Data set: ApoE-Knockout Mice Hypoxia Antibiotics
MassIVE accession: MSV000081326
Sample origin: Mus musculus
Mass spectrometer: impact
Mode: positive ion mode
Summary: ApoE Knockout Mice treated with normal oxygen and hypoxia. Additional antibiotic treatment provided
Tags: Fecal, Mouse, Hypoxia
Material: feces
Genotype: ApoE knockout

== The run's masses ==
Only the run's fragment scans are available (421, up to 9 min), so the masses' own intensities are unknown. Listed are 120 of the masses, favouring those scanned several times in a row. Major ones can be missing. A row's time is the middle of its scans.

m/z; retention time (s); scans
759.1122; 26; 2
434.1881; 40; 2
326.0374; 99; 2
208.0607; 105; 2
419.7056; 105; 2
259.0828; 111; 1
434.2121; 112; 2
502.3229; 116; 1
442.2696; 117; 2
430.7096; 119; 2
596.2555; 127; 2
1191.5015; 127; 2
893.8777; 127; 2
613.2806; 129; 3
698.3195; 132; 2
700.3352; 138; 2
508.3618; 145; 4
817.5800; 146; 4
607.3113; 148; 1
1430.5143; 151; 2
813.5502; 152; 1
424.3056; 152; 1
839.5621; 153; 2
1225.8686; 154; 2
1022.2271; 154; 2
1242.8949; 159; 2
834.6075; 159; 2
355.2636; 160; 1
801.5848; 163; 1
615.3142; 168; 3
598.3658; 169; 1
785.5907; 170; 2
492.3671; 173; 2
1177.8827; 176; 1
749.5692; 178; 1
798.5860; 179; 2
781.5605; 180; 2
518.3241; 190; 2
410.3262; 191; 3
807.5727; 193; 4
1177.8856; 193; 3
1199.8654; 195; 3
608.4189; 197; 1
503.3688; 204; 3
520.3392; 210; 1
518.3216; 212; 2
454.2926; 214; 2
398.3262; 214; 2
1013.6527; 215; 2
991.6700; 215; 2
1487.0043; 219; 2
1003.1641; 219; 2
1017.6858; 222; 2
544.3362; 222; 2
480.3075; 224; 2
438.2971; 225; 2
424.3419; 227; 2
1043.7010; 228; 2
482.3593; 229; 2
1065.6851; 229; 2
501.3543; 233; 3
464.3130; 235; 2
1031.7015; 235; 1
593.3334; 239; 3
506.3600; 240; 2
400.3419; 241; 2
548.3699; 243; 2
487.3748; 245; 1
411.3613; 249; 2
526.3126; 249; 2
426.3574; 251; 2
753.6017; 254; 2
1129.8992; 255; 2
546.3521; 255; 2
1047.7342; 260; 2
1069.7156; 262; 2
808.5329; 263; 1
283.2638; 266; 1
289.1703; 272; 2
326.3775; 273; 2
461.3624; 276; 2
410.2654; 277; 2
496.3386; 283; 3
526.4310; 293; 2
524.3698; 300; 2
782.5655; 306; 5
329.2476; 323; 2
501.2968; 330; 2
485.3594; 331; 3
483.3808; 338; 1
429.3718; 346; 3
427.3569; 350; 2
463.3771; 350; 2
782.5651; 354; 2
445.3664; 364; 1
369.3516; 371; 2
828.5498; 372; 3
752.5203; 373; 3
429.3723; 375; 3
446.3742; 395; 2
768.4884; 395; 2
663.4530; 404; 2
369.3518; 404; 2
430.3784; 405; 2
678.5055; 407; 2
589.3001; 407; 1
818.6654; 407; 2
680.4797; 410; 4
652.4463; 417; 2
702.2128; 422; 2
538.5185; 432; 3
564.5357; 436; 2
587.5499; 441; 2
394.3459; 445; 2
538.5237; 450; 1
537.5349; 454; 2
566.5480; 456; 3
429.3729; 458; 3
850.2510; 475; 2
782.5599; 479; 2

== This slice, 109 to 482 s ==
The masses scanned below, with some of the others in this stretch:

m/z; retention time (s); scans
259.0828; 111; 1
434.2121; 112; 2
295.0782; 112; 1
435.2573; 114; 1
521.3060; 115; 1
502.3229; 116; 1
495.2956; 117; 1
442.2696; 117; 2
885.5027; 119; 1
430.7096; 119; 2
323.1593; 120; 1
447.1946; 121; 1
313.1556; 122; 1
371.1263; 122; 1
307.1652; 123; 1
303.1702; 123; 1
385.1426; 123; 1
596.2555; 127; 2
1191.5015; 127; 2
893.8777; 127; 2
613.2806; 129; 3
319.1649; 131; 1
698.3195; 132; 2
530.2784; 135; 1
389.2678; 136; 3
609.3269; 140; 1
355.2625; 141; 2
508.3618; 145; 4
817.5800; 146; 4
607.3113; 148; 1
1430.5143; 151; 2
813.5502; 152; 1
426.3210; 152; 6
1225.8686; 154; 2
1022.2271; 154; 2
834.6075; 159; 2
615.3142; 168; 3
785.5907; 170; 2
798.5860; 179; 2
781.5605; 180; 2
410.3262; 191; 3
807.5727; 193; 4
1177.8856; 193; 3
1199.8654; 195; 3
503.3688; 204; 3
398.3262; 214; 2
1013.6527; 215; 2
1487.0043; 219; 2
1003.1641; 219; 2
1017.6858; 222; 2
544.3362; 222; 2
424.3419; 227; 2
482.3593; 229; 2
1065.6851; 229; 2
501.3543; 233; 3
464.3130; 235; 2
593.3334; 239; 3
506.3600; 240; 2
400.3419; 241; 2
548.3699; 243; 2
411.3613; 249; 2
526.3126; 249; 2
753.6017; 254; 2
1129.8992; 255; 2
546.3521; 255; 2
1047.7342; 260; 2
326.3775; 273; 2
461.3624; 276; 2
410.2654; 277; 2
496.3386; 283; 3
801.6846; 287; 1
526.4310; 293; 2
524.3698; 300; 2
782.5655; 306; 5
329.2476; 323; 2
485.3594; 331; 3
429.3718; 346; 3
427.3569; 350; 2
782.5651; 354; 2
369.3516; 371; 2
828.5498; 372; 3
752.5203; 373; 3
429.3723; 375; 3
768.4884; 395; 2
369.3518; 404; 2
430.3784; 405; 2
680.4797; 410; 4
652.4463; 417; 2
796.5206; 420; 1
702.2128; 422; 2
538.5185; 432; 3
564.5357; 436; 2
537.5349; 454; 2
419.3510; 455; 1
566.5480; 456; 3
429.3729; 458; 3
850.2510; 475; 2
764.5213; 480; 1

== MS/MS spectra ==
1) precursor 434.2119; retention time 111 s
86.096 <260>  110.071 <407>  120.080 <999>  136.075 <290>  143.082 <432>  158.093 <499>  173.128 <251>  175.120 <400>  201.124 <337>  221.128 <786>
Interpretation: By mass alone: 120.080 C8H10N+, 86.096 C5H12N+. Ranked ion formulas (unconfirmed): C18H32N3O9+ 0.11.

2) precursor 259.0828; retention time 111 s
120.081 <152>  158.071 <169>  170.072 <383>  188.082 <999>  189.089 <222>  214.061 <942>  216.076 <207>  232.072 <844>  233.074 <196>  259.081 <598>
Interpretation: Mass differences fit HCN to 232.072. Ranked ion formulas (unconfirmed): C12H11N4O3+ 0.78. If right, neutral C12H10N4O3, [M+H]+. Under C12H11N4O3+: assigned ions: 232.072 C11H10N3O3+, 216.076 C11H10N3O2+, 214.061 C11H8N3O2+, 188.082 C10H10N3O+, 170.072 C10H8N3+, 158.071 C9H8N3+.

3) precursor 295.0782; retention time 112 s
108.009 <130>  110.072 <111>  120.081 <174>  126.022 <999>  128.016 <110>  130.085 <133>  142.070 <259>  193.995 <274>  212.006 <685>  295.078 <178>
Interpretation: Likely formula C10H18N2O4S2 ([M+H]+, ion C10H19N2O4S2+). This scan alone may not settle the call. (p = 0.74).
Fragment ions: m/z 295.078 C10H19N2O4S2+ (precursor) | m/z 212.006 C8H8N2OS2+• | m/z 193.995 C5H8NO3S2+ (C5H11NO lost) | m/z 142.070 C7H12NS+ (C3H7NO4S lost) | m/z 128.016 C5H6NOS+ (C5H13NO3S lost) | m/z 126.022 C2H8NO3S+ (C8H11NOS lost) | m/z 120.081 C8H10N+
Ranked candidates for C10H18N2O4S2 [M+H]+: CCC(C)C1=NC(C(=O)NCCS(=O)(=O)O)CS1 (0.34) | not listed (0.66)

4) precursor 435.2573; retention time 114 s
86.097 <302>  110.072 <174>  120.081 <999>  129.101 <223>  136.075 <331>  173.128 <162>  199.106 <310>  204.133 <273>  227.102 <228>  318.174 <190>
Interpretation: By mass alone: 120.081 C8H10N+, 86.097 C5H12N+.

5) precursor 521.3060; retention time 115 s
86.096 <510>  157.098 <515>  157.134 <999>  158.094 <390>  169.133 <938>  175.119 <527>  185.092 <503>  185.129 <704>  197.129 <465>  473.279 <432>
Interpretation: By mass alone: 86.096 C5H12N+.

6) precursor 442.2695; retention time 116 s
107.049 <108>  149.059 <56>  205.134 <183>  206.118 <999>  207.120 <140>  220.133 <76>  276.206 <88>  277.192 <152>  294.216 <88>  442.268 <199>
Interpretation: Likely formula C25H35N3O4 ([M+H]+, ion C25H36N3O4+). (p = 0.87).
Fragment ions: m/z 442.268 C25H36N3O4+ (precursor) | m/z 294.216 C16H28N3O2+ (C9H8O2 lost) | m/z 277.192 C16H25N2O2+ (C9H11NO2 lost) | m/z 276.206 C16H26N3O+ (C9H10O3 lost) | m/z 220.133 C13H18NO2+ | m/z 206.118 C12H16NO2+ | m/z 205.134 C12H17N2O+ | m/z 107.049 C7H7O+
Ranked candidates for C25H35N3O4 [M+H]+: NCCCCN(CCCNC(=O)CCc1ccc(O)cc1)C(=O)CCc1ccc(O)cc1 (in silico) (0.11) | O=C(CCc1ccc(O)cc1)NCCCCNCCCNC(=O)CCc1ccc(O)cc1 (in silico) (0.05) | not listed (0.84)

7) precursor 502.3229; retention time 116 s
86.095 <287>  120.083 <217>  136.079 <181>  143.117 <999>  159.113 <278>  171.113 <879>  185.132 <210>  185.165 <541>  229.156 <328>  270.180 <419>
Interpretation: Ion formula probably C23H44N5O7+. (p = 0.75).
Fragment ions: m/z 270.180 C13H24N3O3+ | m/z 229.156 C11H21N2O3+ | m/z 185.165 C10H21N2O+ | m/z 185.132 C14H17+ | m/z 171.113 C8H15N2O2+ | m/z 159.113 C7H15N2O2+

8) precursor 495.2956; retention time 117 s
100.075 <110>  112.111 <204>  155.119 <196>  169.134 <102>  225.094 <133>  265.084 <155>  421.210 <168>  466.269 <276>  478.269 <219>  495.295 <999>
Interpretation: Likely formula C28H38N4O4 ([M+H]+, ion C28H39N4O4+). This scan alone may not settle the call. (p = 0.88).
Fragment ions: m/z 495.295 C28H39N4O4+ (precursor) | m/z 478.269 C28H36N3O4+ (NH3 lost) | m/z 466.269 C27H36N3O4+ (CH3N lost) | m/z 421.210 C25H29N2O4+ (C3H10N2 lost) | m/z 265.084 C15H11N3O2+• | m/z 169.134 C9H17N2O+ | m/z 155.119 C8H15N2O+ | m/z 112.111 C7H14N+ | m/z 100.075 C5H10NO+
Ranked candidates for C28H38N4O4 [M+H]+: O=C1CC2NCCCNCCCCN(CCCN1)C(=O)CCc1ccc(O)c(c1)Oc1ccc2cc1 (in silico) (0.11) | O=C1CC2NCCCNCCCCN(CCCN1)C(=O)C(Cc1ccc(O)cc1)c1cc2ccc1O (in silico) (0.03) | not listed (0.86)

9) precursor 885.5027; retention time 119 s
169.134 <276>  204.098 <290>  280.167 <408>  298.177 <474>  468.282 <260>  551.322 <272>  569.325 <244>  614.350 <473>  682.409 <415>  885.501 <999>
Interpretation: By mass alone: 169.134 C9H17N2O+.

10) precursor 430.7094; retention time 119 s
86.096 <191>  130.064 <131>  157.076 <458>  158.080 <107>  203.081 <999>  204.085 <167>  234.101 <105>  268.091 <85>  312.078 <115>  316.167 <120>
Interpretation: By mass alone: 157.076 C10H9N2+, 86.096 C5H12N+.

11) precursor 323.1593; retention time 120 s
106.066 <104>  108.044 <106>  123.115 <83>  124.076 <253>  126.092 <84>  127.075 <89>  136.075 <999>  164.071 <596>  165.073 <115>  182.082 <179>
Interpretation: Ion formula probably C16H23N2O5+. (p = 0.54).
Fragment ions: m/z 182.082 C9H12NO3+ (C7H11NO2 lost) | m/z 164.071 C9H10NO2+ (C7H13NO3 lost) | m/z 136.075 C8H10NO+ (C8H13NO4 lost) | m/z 127.075 C7H11O2+ (C9H12N2O3 lost) | m/z 126.092 C7H12NO+ (C9H11NO4 lost) | m/z 124.076 C7H10NO+ (C9H13NO4 lost) | m/z 108.044 C6H6NO+ | m/z 106.066 C7H8N+

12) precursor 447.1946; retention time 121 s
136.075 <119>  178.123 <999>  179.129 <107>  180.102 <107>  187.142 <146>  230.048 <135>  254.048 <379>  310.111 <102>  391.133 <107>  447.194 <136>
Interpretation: Mass differences fit C4H8 to 391.133.

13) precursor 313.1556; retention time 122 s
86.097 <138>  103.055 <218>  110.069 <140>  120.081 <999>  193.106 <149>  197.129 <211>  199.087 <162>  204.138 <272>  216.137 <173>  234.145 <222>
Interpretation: Likely formula C18H20N2O3 ([M+H]+, ion C18H21N2O3+). This scan alone may not settle the call. (p = 0.86).
Fragment ions: m/z 204.138 C13H18NO+ (C5H3NO2 lost) | m/z 199.087 C12H11N2O+ (C6H10O2 lost) | m/z 197.129 C10H17N2O2+ (C8H4O lost) | m/z 120.081 C8H10N+ (C10H11NO3 lost) | m/z 103.055 C8H7+ | m/z 86.097 C5H12N+
Ranked candidates for C18H20N2O3 [M+H]+: Phe-Phe, NC(Cc1ccccc1)C(=O)NC(Cc1ccccc1)C(=O)O (0.45) | Cc1ccc(NC(=O)NC(Cc2ccccc2)C(=O)O)cc1C (0.03) | not listed (0.52)

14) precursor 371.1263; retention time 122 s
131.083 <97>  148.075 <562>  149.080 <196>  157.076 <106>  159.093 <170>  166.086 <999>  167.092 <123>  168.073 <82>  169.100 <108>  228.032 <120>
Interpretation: By mass alone: 157.076 C10H9N2+.

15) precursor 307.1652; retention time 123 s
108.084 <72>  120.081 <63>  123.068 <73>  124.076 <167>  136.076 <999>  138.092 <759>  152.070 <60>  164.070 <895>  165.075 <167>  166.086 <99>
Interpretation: Ion formula probably C16H23N2O4+. This scan alone may not settle the call. (p = 0.73).
Fragment ions: m/z 166.086 C9H12NO2+ (C7H11NO2 lost) | m/z 164.070 C9H10NO2+ (C7H13NO2 lost) | m/z 138.092 C8H12NO+ (C8H11NO3 lost) | m/z 136.076 C8H10NO+ (C8H13NO3 lost) | m/z 124.076 C7H10NO+ (C9H13NO3 lost) | m/z 120.081 C8H10N+ (C8H13NO4 lost)

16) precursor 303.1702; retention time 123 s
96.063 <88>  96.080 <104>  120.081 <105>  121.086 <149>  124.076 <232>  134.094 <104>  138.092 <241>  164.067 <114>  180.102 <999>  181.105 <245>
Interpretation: Ion formula probably C17H23N2O3+. (p = 0.52).
Fragment ions: m/z 180.102 C10H14NO2+ (C7H9NO lost) | m/z 138.092 C8H12NO+ (C9H11NO2 lost) | m/z 124.076 C7H10NO+ (C10H13NO2 lost) | m/z 121.086 C5H13O3+ (C12H10N2 lost) | m/z 120.081 C8H10N+ (C9H13NO3 lost)

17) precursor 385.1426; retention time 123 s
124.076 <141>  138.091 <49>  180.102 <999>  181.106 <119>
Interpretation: Ranked ion formulas (unconfirmed): C17H25N2O6S+ 0.25.

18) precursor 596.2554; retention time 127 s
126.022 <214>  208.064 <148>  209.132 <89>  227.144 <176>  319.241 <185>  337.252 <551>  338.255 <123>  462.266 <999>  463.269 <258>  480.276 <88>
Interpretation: Tentatively 3-Sulfocholyltaurine, CC(CCC(=O)NCCS(=O)(=O)O)C1CCC2C3C(O)CC4CC(OS(=O)(=O)O)CCC4(C)C3CC(O)C12C or a related isomer (C26H45NO10S2, [M+H]+). (p = 0.53).
Fragment ions: m/z 337.252 C24H33O+ | m/z 319.241 C24H31+ | m/z 227.144 C16H19O+ | m/z 209.132 C16H17+ | m/z 208.064 C7H14NO4S+ | m/z 126.022 C2H8NO3S+
Ranked candidates for C26H45NO10S2 [M+H]+: 3-Sulfocholyltaurine, CC(CCC(=O)NCCS(=O)(=O)O)C1CCC2C3C(O)CC4CC(OS(=O)(=O)O)CCC4(C)C3CC(O)C12C (0.40) | CC(CCC(=O)NCCS(=O)(=O)O)C1CCC2C3C(OS(=O)(=O)O)CC4CC(O)CCC4(C)C3CC(O)C12C (0.13) | CC(CCC(=O)NCCS(=O)(=O)O)C1CCC2C3C(OS(=O)(=O)O)C(O)C4CC(O)CCC4(C)C3CCC12C (0.06) | not listed (0.41)

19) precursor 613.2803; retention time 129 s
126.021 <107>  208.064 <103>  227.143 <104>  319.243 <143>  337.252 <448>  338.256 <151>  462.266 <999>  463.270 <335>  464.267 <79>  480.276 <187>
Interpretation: Appears at about the same time as scan 18, and the two masses fit one molecule, C26H45NO10S2, as [M+H]+ there and [M+NH4]+ here. Tentatively 3-Sulfocholyltaurine, CC(CCC(=O)NCCS(=O)(=O)O)C1CCC2C3C(O)CC4CC(OS(=O)(=O)O)CCC4(C)C3CC(O)C12C or a related isomer (C26H45NO10S2, [M+NH4]+). (p = 0.52).
Fragment ions: m/z 227.143 C16H19O+ | m/z 208.064 C7H14NO4S+
Ranked candidates for C26H45NO10S2 [M+NH4]+: 3-Sulfocholyltaurine, CC(CCC(=O)NCCS(=O)(=O)O)C1CCC2C3C(O)CC4CC(OS(=O)(=O)O)CCC4(C)C3CC(O)C12C (0.28) | CC(CCC(=O)NCCS(=O)(=O)O)C1CCC2C3C(OS(=O)(=O)O)CC4CC(O)CCC4(C)C3CC(O)C12C (0.14) | CC(CCC(=O)NCCS(=O)(=O)O)C1CCC2C3C(O)CC4CC(O)CCC4(C)C3CC(OS(=O)(=O)O)C12C (in silico) (0.03) | not listed (0.55)

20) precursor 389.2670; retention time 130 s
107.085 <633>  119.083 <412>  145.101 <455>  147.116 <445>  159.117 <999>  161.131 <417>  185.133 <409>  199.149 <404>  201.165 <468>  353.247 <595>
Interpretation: Mass differences fit 2 H2O to 353.247. By mass alone: 159.117 C12H15+, 145.101 C11H13+.

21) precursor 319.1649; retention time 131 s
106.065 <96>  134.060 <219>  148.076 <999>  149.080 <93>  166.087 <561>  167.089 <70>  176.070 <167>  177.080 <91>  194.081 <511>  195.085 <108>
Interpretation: Likely formula C17H22N2O4 ([M+H]+, ion C17H23N2O4+). (p = 0.87).
Fragment ions: m/z 194.081 C10H12NO3+ (C7H11NO lost) | m/z 176.070 C10H10NO2+ (C7H13NO2 lost) | m/z 166.087 C9H12NO2+ (C8H11NO2 lost) | m/z 148.076 C9H10NO+ (C8H13NO3 lost) | m/z 134.060 C8H8NO+ (C9H15NO3 lost) | m/z 106.065 C7H8N+

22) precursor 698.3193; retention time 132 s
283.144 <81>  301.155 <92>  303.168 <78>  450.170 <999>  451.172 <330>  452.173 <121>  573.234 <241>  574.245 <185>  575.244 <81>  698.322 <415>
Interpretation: Likely formula C35H47N5O8S ([M+H]+, ion C35H48N5O8S+). (p = 0.72).
Ranked candidates for C35H47N5O8S [M+H]+: C=CC1=C(C)C(Cc2[nH]c(Cc3[nH]c(CC4NC(=O)C(CC)=C4C)c(C)c3CCC(=O)O)c(CCC(=O)NCCS(=O)(=O)O)c2C)NC1=O (in silico) (0.15) | not listed (0.85)

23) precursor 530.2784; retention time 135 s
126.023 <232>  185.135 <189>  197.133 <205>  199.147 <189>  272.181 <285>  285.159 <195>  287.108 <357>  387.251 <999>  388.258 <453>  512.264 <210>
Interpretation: Ion formula probably C26H44NO8S+. (p = 0.52).
Fragment ions: m/z 387.251 C24H35O4+ | m/z 287.108 C20H15O2+ | m/z 285.159 C14H23NO5+• | m/z 199.147 C15H19+ | m/z 197.133 C15H17+

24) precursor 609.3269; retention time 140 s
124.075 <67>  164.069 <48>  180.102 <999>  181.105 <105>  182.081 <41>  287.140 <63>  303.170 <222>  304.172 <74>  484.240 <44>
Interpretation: Likely formula C33H44N4O7 ([M+H]+, ion C33H45N4O7+). (p = 0.87).
Fragment ions: m/z 303.170 C17H23N2O3+ | m/z 287.140 C16H19N2O3+ | m/z 182.081 C9H12NO3+ | m/z 180.102 C10H14NO2+ | m/z 124.075 C7H10NO+

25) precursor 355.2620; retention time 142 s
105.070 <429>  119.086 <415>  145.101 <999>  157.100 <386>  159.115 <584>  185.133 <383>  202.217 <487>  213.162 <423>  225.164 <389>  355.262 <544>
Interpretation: Composition C24H35O2+; not identified further. May be an in-source fragment.

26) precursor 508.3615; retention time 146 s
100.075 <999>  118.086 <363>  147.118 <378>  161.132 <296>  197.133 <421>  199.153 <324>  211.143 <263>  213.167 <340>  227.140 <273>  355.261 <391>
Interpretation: Tentatively Val-CA, CC(C)C(NC(=O)CCC(C)C1CCC2C3C(O)CC4CC(O)CCC4(C)C3CC(O)C12C)C(=O)O or a related isomer (C29H49NO6, [M+H]+).

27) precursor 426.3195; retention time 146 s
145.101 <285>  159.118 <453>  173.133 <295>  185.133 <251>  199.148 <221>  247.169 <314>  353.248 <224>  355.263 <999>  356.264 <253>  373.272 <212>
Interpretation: Likely formula C24H40O5 ([M+NH4]+, ion C24H44NO5+). (p = 0.76).
Fragment ions: m/z 355.263 C24H35O2+ | m/z 199.148 C15H19+ | m/z 185.133 C14H17+ | m/z 173.133 C13H17+ | m/z 159.118 C12H15+ | m/z 145.101 C11H13+
Ranked candidates for C24H40O5 [M+NH4]+: 1beta,3alpha,7alpha-Trihydroxy-5beta-cholan-24-oic Acid, CC(CCC(=O)O)C1CCC2C3C(O)CC4CC(O)CC(O)C4(C)C3CCC12C (0.05) | CC(CCC(=O)O)C1CC(O)C2C3CCC4CC(O)CCC4(C)C3C(O)CC12C (0.04) | avicholic acid, CC(CCC(=O)O)C1C(O)CC2C3C(O)CC4CC(O)CCC4(C)C3CCC21C (0.04) | not listed (0.87)

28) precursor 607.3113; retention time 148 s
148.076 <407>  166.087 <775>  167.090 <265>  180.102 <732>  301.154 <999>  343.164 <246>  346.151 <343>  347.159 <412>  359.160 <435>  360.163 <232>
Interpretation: Likely formula C33H42N4O7 ([M+H]+, ion C33H43N4O7+). (p = 0.89). Likely class: Tetrapyrroles and derivatives.
Fragment ions: m/z 360.163 C14H24N4O7+• | m/z 359.160 C19H23N2O5+ | m/z 347.159 C18H23N2O5+ | m/z 346.151 C18H22N2O5+• | m/z 301.154 C17H21N2O3+ | m/z 180.102 C10H14NO2+ | m/z 166.087 C9H12NO2+ | m/z 148.076 C9H10NO+

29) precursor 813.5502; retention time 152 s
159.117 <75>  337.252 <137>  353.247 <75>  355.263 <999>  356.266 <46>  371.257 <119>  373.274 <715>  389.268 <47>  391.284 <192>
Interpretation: Ion formula probably C48H77O10+. This scan alone may not settle the call. (p = 0.68).
Fragment ions: m/z 391.284 C24H39O4+ | m/z 389.268 C24H37O4+ | m/z 373.274 C24H37O3+ | m/z 371.257 C24H35O3+ | m/z 355.263 C24H35O2+ | m/z 353.247 C24H33O2+ | m/z 337.252 C24H33O+ | m/z 159.117 C12H15+

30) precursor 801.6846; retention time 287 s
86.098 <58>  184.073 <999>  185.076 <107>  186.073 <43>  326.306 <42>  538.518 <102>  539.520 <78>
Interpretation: sphingomyelin; SM 41:1;O2; C46H93N2O6P; [M+H]+.
Fragment ions: m/z 538.518 C34H68NO3+ | m/z 326.306 C20H40NO2+ | m/z 184.073 C5H15NO4P+

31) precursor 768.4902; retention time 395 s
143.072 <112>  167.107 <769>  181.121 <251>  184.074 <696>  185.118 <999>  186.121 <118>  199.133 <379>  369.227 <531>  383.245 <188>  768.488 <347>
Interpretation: [M+NH4]+ of C41H66O12. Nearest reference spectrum Monactin, C12CCC(CC(CC)OC(=O)C(C)C3CCC(CC(C)OC(=O)C(C)C4CCC(CC(C)OC(=O)C(C)C5CCC(CC(C)OC(=O)C1C)O5)O4)O3)O2; the fit is partial, so an isomer is as likely.
Fragment ions: m/z 768.488 C41H70NO12+ (precursor) | m/z 383.245 C21H35O6+ | m/z 369.227 C20H33O6+ | m/z 199.133 C11H19O3+ | m/z 185.118 C10H17O3+ | m/z 167.107 C10H15O2+ | m/z 143.072 C10H9N+•

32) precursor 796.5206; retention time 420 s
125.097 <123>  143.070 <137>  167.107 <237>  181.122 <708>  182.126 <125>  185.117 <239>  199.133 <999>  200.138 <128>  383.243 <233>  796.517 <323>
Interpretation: Tentative: Trinactin (C43H70O12, [M+NH4]+), C12CCC(O1)C(C)C(=O)OC(CC)CC1CCC(O1)C(C)C(=O)OC(CC)CC1CCC(O1)C(C)C(=O)OC(CC)CC1CCC(O1)C(C)C(=O)OC(C)C2, or a close isomer.
Fragment ions: m/z 796.517 C43H74NO12+ (precursor) | m/z 383.243 C21H35O6+ | m/z 199.133 C11H19O3+ | m/z 185.117 C10H17O3+ | m/z 181.122 C11H17O2+ | m/z 167.107 C10H15O2+ | m/z 143.070 C7H11O3+ | m/z 125.097 C8H13O+

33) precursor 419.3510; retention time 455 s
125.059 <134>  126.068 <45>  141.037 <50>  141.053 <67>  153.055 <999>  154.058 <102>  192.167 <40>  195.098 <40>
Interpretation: Likely formula C27H46O3 ([M+H]+, ion C27H47O3+). (p = 0.90).
Fragment ions: m/z 153.055 C8H9O3+ | m/z 125.059 C7H9O2+
Ranked candidates for C27H46O3 [M+H]+: CCCCCCCCCCCCCCCCCCCCC1=CC(=O)C=C(OC)C1=O (in silico) (0.08) | COc1c(O)cc(O)cc1CCC(C)CCCC(C)CCCC(C)CCC=C(C)C (0.04) | not listed (0.88)

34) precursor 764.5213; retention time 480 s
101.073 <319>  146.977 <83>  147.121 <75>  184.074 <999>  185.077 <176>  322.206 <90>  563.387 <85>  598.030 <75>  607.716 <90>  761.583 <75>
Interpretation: Likely formula C43H74NO8P ([M+H]+, ion C43H75NO8P+). (p = 0.91).
Fragment ions: m/z 563.387 C33H56O5P+ | m/z 184.074 C5H15NO4P+

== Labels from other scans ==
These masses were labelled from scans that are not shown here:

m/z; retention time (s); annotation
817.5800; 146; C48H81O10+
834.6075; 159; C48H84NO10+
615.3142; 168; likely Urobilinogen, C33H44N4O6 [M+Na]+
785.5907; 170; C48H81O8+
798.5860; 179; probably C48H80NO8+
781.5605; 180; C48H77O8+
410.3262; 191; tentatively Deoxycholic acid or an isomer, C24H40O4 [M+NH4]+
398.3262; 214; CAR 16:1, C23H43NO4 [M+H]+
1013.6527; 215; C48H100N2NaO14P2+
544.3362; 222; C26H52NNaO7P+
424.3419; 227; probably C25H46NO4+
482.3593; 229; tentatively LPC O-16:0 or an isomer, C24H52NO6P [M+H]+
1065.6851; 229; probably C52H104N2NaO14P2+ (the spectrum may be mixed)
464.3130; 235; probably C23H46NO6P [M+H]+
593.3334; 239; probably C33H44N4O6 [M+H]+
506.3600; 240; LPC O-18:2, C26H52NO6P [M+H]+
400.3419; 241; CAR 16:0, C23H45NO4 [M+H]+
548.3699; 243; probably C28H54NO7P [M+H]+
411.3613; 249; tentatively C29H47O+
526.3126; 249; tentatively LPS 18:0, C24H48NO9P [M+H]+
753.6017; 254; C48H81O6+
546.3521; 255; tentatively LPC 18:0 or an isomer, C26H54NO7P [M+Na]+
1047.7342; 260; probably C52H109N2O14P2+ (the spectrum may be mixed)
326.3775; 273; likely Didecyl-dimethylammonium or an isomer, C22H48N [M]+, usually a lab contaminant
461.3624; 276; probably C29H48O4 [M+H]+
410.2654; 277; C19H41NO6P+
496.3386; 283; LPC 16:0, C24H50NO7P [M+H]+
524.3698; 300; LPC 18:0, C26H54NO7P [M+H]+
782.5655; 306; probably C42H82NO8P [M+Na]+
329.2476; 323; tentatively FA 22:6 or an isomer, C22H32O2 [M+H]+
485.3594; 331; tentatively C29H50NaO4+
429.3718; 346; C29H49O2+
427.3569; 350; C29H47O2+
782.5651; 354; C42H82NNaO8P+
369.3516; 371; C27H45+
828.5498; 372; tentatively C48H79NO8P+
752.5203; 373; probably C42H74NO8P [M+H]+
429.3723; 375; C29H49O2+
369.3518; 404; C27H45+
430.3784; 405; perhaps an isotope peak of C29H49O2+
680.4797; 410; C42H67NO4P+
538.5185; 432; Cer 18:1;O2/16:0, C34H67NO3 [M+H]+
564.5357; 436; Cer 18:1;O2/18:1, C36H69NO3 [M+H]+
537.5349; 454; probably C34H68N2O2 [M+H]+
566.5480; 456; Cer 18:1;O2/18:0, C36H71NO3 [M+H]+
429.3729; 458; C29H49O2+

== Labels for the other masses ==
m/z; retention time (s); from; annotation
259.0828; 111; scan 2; not assigned
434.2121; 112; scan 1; not assigned
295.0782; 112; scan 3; probably C10H18N2O4S2 [M+H]+
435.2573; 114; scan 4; not assigned
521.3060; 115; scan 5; not assigned
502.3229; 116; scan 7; tentatively C23H44N5O7+
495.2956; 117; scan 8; probably C28H38N4O4 [M+H]+
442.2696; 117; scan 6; probably C25H35N3O4 [M+H]+
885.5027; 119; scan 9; not assigned
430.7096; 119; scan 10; not assigned
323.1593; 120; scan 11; tentatively C16H23N2O5+
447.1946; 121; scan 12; not assigned
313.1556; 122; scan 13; probably C18H20N2O3 [M+H]+
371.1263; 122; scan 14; not assigned
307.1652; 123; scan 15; tentatively C16H23N2O4+
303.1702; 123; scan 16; tentatively C17H23N2O3+
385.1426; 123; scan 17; not assigned
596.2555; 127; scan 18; tentatively 3-Sulfocholyltaurine or an isomer, C26H45NO10S2 [M+H]+
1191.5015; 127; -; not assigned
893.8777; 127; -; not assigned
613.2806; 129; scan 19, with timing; probably [M+NH4]+ of the molecule that gives 596.2555 (tentatively 3-Sulfocholyltaurine or an isomer)
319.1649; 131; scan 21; probably C17H22N2O4 [M+H]+
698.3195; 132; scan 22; probably C35H47N5O8S [M+H]+
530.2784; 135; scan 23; tentatively C26H44NO8S+
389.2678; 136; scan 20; not assigned
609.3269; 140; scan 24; probably C33H44N4O7 [M+H]+
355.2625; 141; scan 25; probably C24H35O2+
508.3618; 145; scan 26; tentatively Val-CA or an isomer, C29H49NO6 [M+H]+
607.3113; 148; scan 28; probably C33H42N4O7 [M+H]+
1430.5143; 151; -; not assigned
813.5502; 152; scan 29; tentatively C48H77O10+
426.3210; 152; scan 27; probably C24H40O5 [M+NH4]+
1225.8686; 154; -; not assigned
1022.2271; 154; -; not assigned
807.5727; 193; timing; probably [2M+Na]+ of the molecule that gives 410.3262 (tentatively Deoxycholic acid or an isomer)
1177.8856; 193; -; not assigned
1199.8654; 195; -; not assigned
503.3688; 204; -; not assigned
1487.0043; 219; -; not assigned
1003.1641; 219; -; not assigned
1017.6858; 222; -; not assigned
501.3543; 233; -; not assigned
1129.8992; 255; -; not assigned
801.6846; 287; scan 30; SM 41:1;O2, C46H93N2O6P [M+H]+
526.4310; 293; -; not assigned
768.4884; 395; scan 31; tentatively Monactin or an isomer, C41H66O12 [M+NH4]+
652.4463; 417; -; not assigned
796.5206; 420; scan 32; tentatively Trinactin or an isomer, C43H70O12 [M+NH4]+
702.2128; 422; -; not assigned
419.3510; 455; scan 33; probably C27H46O3 [M+H]+
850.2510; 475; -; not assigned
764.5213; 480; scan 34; probably C43H74NO8P [M+H]+

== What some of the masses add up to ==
- At 127 s, 2 masses probably come from one molecule, tentatively 3-Sulfocholyltaurine or an isomer (C26H45NO10S2): 596.2555 [M+H]+ and 613.2806 [M+NH4]+.
- At 191 s, 2 masses probably come from one molecule, tentatively Deoxycholic acid or an isomer (C24H40O4): 410.3262 [M+NH4]+ and 807.5727 [2M+Na]+.